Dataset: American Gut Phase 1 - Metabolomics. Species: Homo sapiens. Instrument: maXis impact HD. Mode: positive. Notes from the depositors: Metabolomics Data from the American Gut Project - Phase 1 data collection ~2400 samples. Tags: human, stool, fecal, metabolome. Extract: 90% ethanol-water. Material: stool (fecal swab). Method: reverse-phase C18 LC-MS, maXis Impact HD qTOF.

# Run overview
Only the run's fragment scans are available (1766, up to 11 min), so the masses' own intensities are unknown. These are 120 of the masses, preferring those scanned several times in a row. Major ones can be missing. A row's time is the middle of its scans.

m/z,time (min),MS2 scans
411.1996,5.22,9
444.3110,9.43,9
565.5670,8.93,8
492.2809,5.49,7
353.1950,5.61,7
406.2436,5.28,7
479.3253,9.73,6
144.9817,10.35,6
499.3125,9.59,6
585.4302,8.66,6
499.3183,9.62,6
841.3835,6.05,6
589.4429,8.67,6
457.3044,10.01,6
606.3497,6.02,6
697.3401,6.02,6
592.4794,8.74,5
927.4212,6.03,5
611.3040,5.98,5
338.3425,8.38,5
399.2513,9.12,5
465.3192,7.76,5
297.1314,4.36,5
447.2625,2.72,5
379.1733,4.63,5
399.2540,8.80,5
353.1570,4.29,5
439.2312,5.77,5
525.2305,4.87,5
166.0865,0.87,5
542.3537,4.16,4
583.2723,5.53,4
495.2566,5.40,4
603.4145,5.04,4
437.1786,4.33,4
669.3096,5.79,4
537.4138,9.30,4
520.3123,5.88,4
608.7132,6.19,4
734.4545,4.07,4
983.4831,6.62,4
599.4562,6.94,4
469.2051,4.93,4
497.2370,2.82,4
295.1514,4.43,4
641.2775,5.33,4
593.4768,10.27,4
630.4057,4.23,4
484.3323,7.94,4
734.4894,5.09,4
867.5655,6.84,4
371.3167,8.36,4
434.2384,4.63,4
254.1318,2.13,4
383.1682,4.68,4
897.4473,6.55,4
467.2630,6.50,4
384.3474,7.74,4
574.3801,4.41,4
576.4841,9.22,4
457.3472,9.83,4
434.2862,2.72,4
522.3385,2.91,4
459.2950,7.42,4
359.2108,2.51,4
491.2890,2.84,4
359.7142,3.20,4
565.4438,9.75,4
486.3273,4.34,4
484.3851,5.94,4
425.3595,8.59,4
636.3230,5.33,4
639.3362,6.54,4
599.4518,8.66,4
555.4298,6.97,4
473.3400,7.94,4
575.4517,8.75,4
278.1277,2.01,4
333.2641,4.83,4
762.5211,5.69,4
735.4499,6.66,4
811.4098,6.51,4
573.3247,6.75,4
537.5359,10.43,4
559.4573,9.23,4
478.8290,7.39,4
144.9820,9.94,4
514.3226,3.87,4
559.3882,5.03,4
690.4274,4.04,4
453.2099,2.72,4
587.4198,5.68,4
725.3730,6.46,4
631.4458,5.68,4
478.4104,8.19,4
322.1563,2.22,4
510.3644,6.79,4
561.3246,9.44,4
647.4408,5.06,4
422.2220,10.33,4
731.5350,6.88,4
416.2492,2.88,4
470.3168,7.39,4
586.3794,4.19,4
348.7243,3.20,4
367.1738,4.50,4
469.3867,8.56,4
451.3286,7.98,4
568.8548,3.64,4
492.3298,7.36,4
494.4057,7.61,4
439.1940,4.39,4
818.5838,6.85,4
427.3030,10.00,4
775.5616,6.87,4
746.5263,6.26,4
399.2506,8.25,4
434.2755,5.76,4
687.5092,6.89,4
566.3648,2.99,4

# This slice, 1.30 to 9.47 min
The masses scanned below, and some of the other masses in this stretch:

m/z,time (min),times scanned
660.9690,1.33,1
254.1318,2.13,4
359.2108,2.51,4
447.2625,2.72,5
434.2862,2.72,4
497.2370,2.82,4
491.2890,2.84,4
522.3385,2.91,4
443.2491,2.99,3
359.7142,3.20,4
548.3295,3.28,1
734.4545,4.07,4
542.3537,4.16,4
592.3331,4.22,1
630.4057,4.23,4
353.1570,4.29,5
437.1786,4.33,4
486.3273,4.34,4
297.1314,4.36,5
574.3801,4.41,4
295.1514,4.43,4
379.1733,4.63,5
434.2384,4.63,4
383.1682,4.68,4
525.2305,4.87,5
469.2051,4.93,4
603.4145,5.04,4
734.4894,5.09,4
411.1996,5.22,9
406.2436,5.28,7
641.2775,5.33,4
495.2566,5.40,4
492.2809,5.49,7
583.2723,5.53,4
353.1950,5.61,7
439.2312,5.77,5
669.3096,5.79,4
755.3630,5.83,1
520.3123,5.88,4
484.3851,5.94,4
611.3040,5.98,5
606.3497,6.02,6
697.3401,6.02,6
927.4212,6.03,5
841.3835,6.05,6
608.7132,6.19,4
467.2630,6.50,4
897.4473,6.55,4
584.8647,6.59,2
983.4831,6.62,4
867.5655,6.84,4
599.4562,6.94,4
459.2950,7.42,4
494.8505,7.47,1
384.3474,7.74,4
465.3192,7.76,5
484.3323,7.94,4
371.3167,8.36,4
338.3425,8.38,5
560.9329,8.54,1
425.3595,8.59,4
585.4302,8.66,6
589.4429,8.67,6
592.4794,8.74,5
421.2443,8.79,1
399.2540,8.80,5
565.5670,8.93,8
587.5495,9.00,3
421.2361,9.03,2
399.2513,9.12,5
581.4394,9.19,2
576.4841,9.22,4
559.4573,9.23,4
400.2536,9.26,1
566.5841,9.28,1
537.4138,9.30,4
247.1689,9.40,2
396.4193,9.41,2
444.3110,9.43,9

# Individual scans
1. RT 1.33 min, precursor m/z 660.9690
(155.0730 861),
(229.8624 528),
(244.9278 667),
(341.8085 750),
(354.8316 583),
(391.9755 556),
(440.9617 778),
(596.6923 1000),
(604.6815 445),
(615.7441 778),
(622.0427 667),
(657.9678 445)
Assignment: Likely inorganic or metal-containing ion.

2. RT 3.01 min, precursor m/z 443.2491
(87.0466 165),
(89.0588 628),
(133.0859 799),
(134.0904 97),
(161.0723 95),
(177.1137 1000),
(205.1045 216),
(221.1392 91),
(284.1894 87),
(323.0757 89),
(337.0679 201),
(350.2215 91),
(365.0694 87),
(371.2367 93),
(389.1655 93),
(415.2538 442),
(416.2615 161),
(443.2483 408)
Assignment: Likely formula C19H38O11 ([M+H]+, ion C19H39O11+). This scan alone may not settle the call.
Candidates for C19H38O11 [M+H]+, with the chance of each: O=C(O)CCOCCOCCOCCOCCOCCOCCOCCOCCO, p=0.27; COC(=O)COCCOCCOCCOCCOCCOCCOCCOCCO, p=0.07; something else, p=0.66
Annotated peaks: 443.2483 C19H39O11+ (precursor); 415.2538 C18H39O10+; 221.1392 C10H21O5+; 89.0588 C4H9O2+

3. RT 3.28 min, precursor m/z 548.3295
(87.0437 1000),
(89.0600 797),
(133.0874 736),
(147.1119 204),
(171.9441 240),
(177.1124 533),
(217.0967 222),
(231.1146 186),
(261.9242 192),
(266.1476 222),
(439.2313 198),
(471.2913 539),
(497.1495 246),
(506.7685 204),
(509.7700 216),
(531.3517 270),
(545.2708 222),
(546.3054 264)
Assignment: Tentative composition C23H50NO13+. This scan alone may not settle the call.

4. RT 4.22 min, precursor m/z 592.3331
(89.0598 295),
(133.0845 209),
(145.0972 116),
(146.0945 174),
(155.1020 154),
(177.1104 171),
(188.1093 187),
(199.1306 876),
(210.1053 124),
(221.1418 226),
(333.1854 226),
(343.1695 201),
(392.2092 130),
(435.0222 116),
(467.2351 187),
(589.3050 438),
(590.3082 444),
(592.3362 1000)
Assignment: Tentative composition C28H50NO12+. The call may need more than this one scan.

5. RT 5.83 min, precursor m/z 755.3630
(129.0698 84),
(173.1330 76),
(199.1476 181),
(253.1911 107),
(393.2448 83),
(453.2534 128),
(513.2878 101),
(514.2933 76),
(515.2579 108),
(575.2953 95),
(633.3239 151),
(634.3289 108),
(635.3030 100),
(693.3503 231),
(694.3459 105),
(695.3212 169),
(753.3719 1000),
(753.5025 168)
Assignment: Low-mass fragments fit 173.1330 C13H17+, 129.0698 C10H9+. No confident formula. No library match.

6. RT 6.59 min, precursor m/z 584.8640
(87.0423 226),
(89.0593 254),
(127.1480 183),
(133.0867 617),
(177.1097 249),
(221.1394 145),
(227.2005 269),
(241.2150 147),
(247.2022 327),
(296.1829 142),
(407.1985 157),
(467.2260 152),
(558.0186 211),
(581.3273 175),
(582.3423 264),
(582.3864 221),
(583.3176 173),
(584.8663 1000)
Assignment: Low-mass fragments fit 127.1480 C9H19+, 89.0593 C4H9O2+. No confident formula. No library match.

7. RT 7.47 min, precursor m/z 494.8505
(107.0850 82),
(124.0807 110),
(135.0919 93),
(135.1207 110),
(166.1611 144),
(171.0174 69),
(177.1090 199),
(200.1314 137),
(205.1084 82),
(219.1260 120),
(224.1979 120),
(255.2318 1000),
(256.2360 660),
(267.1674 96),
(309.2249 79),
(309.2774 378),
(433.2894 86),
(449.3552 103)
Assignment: Low-mass fragments fit 107.0850 C8H11+. No confident formula. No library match.

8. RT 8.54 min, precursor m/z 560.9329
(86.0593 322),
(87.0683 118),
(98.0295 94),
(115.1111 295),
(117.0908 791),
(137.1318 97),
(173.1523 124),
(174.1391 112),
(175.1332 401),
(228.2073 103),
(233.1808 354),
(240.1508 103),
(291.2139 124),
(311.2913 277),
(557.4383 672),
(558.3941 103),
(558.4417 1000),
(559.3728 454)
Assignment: Low-mass fragments fit 137.1318 C10H17+, 86.0593 C4H8NO+. No confident formula. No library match.

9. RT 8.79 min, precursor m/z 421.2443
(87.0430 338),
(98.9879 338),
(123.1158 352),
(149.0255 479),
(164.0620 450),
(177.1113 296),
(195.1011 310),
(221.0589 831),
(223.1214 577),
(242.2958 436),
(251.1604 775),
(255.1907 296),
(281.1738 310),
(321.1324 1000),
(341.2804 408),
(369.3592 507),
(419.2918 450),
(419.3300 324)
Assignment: Low-mass fragments fit 123.1158 C9H15+, 87.0430 C4H7O2+. No confident formula. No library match.

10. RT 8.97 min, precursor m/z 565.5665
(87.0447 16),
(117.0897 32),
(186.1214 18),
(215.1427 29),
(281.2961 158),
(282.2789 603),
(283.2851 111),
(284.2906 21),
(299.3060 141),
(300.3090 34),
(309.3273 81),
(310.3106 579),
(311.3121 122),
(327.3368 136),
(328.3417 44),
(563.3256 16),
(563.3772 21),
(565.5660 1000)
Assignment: Likely N-[2-(hexadecanoylamino)ethyl]octadecanamide, CCCCCCCCCCCCCCCCCC(=O)NCCNC(=O)CCCCCCCCCCCCCCC or a close isomer (C36H72N2O2, [M+H]+). Likely class: Fatty Acyls.
Annotated peaks: 565.5660 C36H73N2O2+ (precursor); 327.3368 C20H43N2O+; 310.3106 C20H40NO+; 309.3273 C20H41N2+; 299.3060 C18H39N2O+; 282.2789 C18H36NO+; 281.2961 C18H37N2+

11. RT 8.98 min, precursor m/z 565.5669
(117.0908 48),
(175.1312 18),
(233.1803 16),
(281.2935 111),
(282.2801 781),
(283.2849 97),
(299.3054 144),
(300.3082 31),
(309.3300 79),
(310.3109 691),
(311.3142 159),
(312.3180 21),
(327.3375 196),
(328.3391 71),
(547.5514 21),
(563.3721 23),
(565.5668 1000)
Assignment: Likely N-[2-(hexadecanoylamino)ethyl]octadecanamide, CCCCCCCCCCCCCCCCCC(=O)NCCNC(=O)CCCCCCCCCCCCCCC or a close isomer (C36H72N2O2, [M+H]+). Likely class: Fatty Acyls.
Annotated peaks: 565.5668 C36H73N2O2+ (precursor); 327.3375 C20H43N2O+; 310.3109 C20H40NO+; 299.3054 C18H39N2O+; 282.2801 C18H36NO+; 281.2935 C18H37N2+; 117.0908 C6H13O2+

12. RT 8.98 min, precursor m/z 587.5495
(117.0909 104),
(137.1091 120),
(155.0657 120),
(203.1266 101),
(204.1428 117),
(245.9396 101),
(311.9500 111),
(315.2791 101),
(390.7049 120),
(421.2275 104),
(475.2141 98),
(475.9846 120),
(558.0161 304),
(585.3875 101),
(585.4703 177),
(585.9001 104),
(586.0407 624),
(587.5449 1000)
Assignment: Appears at about the same time as scan 10, and together they fit one molecule, C36H72N2O2, as [M+H]+ there and [M+Na]+ here. So this ion is probably C36H72N2NaO2+.

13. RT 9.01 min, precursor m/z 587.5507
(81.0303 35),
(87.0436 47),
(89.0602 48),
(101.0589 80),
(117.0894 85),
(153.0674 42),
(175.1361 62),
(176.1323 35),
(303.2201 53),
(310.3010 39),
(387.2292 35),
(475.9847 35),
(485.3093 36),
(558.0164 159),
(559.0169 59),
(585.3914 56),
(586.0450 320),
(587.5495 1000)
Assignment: Appears at about the same time as scan 10, and together they fit one molecule, C36H72N2O2, as [M+H]+ there and [M+Na]+ here. The ion is then C36H72N2NaO2+.

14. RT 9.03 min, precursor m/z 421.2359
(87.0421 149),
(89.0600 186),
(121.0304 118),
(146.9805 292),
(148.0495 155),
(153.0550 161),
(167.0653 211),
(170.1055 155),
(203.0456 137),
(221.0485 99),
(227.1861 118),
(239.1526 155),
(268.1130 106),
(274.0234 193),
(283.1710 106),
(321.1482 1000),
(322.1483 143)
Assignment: Low-mass fragments fit 153.0550 C8H9O3+, 89.0600 C4H9O2+. No confident formula. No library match.

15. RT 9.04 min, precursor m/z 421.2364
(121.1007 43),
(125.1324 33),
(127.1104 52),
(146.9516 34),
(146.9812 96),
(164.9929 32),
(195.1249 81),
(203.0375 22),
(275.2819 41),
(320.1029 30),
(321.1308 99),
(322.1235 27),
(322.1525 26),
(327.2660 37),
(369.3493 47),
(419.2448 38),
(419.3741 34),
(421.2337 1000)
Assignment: Low-mass fragments fit 125.1324 C9H17+, 121.1007 C9H13+. No confident formula. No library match.

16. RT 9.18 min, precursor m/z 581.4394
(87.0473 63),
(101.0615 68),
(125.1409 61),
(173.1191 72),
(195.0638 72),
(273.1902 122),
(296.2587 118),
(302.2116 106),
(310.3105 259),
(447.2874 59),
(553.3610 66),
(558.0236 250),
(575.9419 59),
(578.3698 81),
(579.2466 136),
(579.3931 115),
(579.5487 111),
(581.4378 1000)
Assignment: Tentative composition C32H62NaO7+. This ion alone may not settle the call. Some main peaks are unassigned, so the spectrum may be mixed.

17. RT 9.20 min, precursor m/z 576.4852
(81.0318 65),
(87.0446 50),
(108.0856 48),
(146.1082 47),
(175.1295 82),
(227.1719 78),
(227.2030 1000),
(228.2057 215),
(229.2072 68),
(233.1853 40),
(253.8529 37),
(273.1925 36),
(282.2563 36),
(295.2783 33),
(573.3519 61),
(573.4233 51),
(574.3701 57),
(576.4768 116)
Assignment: Tentative composition C32H66NO7+. This ion alone may not settle the call. Some main peaks are unassigned, so the spectrum may be mixed.

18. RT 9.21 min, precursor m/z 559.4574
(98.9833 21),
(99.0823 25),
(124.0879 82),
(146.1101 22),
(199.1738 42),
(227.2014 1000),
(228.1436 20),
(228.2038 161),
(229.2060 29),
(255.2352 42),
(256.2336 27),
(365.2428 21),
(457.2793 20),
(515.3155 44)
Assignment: Likely formula C32H62O7 ([M+H]+, ion C32H63O7+). This scan alone may not settle the call.
Candidates, with the chance of each: CCCCCCCCCCCC(=O)OCCOCCOCCOCCOC(=O)CCCCCCCCCCC as [M+H]+, p=0.45; CCCCCCCCCCCC(=O)OCCOCCOCCOCCOCCOCCOCCCCCCCC as [M+H-H2O]+, p=0.07; something else, p=0.48
Annotated peaks: 227.2014 C14H27O2+

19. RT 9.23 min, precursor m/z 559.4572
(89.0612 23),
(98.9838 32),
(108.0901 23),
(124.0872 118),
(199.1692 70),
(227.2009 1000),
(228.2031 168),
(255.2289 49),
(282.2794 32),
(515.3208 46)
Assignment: Likely formula C32H62O7 ([M+H]+, ion C32H63O7+). This scan alone may not settle the call.
Candidates, with the chance of each: CCCCCCCCCCCC(=O)OCCOCCOCCOCCOC(=O)CCCCCCCCCCC as [M+H]+, p=0.45; CCCCCCCCCCCC(=O)OCCOCCOCCOCCOCCOCCOCCCCCCCC as [M+H-H2O]+, p=0.07; something else, p=0.48
Annotated peaks: 227.2009 C14H27O2+; 199.1692 C12H23O2+

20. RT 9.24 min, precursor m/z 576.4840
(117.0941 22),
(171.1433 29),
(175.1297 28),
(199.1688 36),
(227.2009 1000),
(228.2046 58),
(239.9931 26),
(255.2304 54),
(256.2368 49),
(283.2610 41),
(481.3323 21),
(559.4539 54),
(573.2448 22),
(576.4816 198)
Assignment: Appears at about the same time as scan 18, and together they fit one molecule, C32H62O7, as [M+H]+ there and [M+NH4]+ here. So this ion is probably C32H66NO7+.
Annotated peaks: 576.4816 C32H66NO7+ (precursor); 559.4539 C32H63O7+; 283.2610 C18H35O2+; 255.2304 C16H31O2+; 227.2009 C14H27O2+

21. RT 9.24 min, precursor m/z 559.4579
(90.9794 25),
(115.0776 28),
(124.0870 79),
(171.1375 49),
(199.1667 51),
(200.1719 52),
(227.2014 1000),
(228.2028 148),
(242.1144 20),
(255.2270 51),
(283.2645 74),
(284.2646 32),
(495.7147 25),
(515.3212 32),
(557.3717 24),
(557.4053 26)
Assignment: Likely formula C32H62O7 ([M+H]+, ion C32H63O7+). This scan alone may not settle the call.
Candidates, with the chance of each: CCCCCCCCCCCC(=O)OCCOCCOCCOCCOC(=O)CCCCCCCCCCC as [M+H]+, p=0.45; CCCCCCCCCCCC(=O)OCCOCCOCCOCCOCCOCCOCCCCCCCC as [M+H-H2O]+, p=0.07; something else, p=0.48
Annotated peaks: 227.2014 C14H27O2+; 171.1375 C10H19O2+

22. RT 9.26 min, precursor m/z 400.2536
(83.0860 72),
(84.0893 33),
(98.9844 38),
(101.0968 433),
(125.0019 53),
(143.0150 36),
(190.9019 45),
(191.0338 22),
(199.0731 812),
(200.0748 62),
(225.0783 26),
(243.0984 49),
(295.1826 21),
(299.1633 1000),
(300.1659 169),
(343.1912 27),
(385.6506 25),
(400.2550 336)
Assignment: The ion is C18H40O7P+. Likely class: Organic phosphoric acids and derivatives. What was isolated is the M+1 isotope of that ion.

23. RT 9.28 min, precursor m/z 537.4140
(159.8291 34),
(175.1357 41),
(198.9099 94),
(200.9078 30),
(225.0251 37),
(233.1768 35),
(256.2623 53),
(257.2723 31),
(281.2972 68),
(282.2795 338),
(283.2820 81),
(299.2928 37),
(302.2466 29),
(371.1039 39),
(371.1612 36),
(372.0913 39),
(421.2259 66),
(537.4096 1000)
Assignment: Tentative composition C30H58NaO6+. This ion alone may not settle the call.

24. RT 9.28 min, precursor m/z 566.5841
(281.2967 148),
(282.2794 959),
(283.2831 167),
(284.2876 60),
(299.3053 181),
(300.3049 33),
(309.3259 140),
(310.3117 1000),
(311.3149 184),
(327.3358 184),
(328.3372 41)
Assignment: Candidate ion formulas, none certain: C37H76NO2+, score 0.21. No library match.

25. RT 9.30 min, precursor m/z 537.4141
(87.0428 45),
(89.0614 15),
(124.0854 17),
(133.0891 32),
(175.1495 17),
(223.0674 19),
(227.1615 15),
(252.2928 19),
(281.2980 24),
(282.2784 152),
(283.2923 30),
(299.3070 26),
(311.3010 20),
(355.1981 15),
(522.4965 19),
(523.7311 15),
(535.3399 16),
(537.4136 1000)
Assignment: Tentative composition C30H58NaO6+. This ion alone may not settle the call.

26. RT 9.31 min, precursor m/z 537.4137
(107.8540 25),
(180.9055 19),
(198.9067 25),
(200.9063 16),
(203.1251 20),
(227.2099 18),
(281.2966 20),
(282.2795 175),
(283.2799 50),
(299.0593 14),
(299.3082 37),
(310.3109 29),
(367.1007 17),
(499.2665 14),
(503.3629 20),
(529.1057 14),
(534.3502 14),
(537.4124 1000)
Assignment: Tentative composition C30H58NaO6+. This ion alone may not settle the call.

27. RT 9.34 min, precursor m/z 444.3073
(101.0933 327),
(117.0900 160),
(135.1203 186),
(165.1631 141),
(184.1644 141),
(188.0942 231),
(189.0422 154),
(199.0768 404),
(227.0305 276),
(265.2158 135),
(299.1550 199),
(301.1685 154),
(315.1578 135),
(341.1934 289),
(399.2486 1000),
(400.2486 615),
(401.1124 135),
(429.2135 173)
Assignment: Mass differences fit C2H7N to 399.2486. Low-mass fragments fit 165.1631 C12H21+. No confident formula. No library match.

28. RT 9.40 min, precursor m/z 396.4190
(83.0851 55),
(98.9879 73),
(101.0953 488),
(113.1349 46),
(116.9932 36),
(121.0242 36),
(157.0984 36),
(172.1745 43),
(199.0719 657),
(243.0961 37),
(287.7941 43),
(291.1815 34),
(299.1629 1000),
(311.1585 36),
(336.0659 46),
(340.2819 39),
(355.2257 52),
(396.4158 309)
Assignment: Tentative composition C26H54NO+. This scan alone may not settle the call. Some main peaks are unassigned, so the spectrum may be mixed.

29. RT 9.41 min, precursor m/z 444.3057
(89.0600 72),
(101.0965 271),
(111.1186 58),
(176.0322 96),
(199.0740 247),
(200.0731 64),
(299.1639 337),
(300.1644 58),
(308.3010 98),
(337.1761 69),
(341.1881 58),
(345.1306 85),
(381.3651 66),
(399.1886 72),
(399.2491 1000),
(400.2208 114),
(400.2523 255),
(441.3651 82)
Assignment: Mass differences fit C2H7N to 399.2491. Low-mass fragments fit 101.0965 C6H13O+, 89.0600 C4H9O2+. No confident formula. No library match.

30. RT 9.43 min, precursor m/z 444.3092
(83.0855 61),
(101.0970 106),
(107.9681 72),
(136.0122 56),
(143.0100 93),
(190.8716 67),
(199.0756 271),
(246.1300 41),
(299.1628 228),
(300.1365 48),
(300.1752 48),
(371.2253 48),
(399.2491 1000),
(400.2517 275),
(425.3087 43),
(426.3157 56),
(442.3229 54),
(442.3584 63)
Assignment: Mass differences fit C2H7N to 399.2491. Low-mass fragments fit 83.0855 C6H11+. No confident formula. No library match.

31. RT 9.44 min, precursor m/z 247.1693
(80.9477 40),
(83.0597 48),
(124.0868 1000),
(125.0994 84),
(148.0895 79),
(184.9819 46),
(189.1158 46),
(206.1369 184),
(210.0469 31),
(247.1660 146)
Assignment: Tentative composition C16H23O2+. This scan alone may not settle the call.

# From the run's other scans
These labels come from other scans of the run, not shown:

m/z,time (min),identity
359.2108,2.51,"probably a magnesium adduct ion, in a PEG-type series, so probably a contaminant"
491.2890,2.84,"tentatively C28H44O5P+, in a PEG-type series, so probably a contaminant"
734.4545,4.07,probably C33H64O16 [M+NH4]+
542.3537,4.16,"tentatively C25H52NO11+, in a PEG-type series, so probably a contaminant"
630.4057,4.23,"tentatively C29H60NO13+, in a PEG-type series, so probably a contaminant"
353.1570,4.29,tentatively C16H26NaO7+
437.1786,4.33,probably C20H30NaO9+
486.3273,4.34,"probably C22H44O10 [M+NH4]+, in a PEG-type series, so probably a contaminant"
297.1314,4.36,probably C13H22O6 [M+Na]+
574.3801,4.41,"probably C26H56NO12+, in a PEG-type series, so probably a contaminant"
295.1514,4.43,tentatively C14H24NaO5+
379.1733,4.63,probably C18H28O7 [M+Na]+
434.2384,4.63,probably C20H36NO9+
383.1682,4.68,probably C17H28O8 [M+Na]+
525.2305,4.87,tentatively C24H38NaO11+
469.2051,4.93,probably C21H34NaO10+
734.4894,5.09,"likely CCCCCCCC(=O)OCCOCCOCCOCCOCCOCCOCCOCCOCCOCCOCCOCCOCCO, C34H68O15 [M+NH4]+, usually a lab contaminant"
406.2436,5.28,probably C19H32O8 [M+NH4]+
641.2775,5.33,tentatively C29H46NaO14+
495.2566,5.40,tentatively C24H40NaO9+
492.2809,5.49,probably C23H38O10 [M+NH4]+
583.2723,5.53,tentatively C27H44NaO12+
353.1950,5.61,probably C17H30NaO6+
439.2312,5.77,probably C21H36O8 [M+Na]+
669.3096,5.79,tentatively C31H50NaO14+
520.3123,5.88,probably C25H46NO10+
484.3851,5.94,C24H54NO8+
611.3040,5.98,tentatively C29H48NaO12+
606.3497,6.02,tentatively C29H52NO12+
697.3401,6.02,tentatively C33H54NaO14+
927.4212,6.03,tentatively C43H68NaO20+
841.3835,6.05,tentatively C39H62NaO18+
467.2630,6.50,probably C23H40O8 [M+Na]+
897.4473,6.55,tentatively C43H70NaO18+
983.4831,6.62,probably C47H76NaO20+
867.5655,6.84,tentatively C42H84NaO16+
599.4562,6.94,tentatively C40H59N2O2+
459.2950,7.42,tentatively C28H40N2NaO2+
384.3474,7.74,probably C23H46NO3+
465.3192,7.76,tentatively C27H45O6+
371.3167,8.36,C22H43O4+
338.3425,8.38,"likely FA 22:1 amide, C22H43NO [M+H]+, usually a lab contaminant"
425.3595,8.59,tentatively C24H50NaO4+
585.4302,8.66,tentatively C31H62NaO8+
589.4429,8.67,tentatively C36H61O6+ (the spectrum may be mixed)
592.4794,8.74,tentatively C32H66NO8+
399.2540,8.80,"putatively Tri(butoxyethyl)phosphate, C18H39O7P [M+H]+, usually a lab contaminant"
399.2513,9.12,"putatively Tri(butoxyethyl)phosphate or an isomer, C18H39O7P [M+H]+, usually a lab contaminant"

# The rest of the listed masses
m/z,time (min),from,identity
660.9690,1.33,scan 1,probably an inorganic or metal-containing ion
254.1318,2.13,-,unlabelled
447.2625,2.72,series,"likely an ethoxylated polymer, in a series with steps of C2H4O"
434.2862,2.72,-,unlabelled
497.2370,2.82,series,"likely an ethoxylated polymer, in a series with steps of C2H4O"
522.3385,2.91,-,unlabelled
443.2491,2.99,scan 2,"probably C19H38O11 [M+H]+, in a PEG-type series, so probably a contaminant"
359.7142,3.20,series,"likely an ethoxylated polymer, in a series with steps of C2H4O"
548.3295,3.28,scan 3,tentatively C23H50NO13+
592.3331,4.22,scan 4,tentatively C28H50NO12+
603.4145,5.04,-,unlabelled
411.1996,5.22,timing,probably [M+Na]+ of the molecule that gives 406.2436 (C19H32O8)
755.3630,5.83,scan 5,unlabelled
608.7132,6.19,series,"likely an ethoxylated polymer, in a series with steps of C2H4O"
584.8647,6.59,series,"likely an ethoxylated polymer, in a series with steps of C2H4O"
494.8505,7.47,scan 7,unlabelled
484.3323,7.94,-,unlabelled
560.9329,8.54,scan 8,unlabelled
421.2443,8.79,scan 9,unlabelled
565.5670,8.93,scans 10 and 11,"likely N-[2-(hexadecanoylamino)ethyl]octadecanamide or an isomer, C36H72N2O2 [M+H]+, usually a lab contaminant"
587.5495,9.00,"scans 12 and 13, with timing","probably [M+Na]+ of the molecule that gives 565.5670 (likely N-[2-(hexadecanoylamino)ethyl]octadecanamide or an isomer), usually a lab contaminant"
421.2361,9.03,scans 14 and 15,unlabelled
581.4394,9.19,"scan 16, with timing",probably [M+Na]+ of the molecule that gives 559.4573 (C32H62O7)
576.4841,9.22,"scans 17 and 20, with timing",probably [M+NH4]+ of the molecule that gives 559.4573 (C32H62O7)
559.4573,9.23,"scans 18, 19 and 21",probably C32H62O7 [M+H]+
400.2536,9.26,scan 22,perhaps an isotope peak of C18H40O7P+
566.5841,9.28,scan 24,unlabelled
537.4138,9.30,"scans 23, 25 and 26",tentatively C30H58NaO6+
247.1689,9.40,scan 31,tentatively C16H23O2+
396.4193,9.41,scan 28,tentatively C26H54NO+ (the spectrum may be mixed)
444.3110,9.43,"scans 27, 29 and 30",unlabelled

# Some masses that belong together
- At 5.28 min, 2 masses probably come from one molecule, C19H32O8: 406.2436 [M+NH4]+ and 411.1996 [M+Na]+.
- At 8.93 min, 2 masses probably come from one molecule, likely N-[2-(hexadecanoylamino)ethyl]octadecanamide or an isomer (C36H72N2O2), usually a lab contaminant: 565.5670 [M+H]+ and 587.5495 [M+Na]+.
- At 9.23 min, 3 masses probably come from one molecule, C32H62O7: 559.4573 [M+H]+, 581.4394 [M+Na]+ and 576.4841 [M+NH4]+.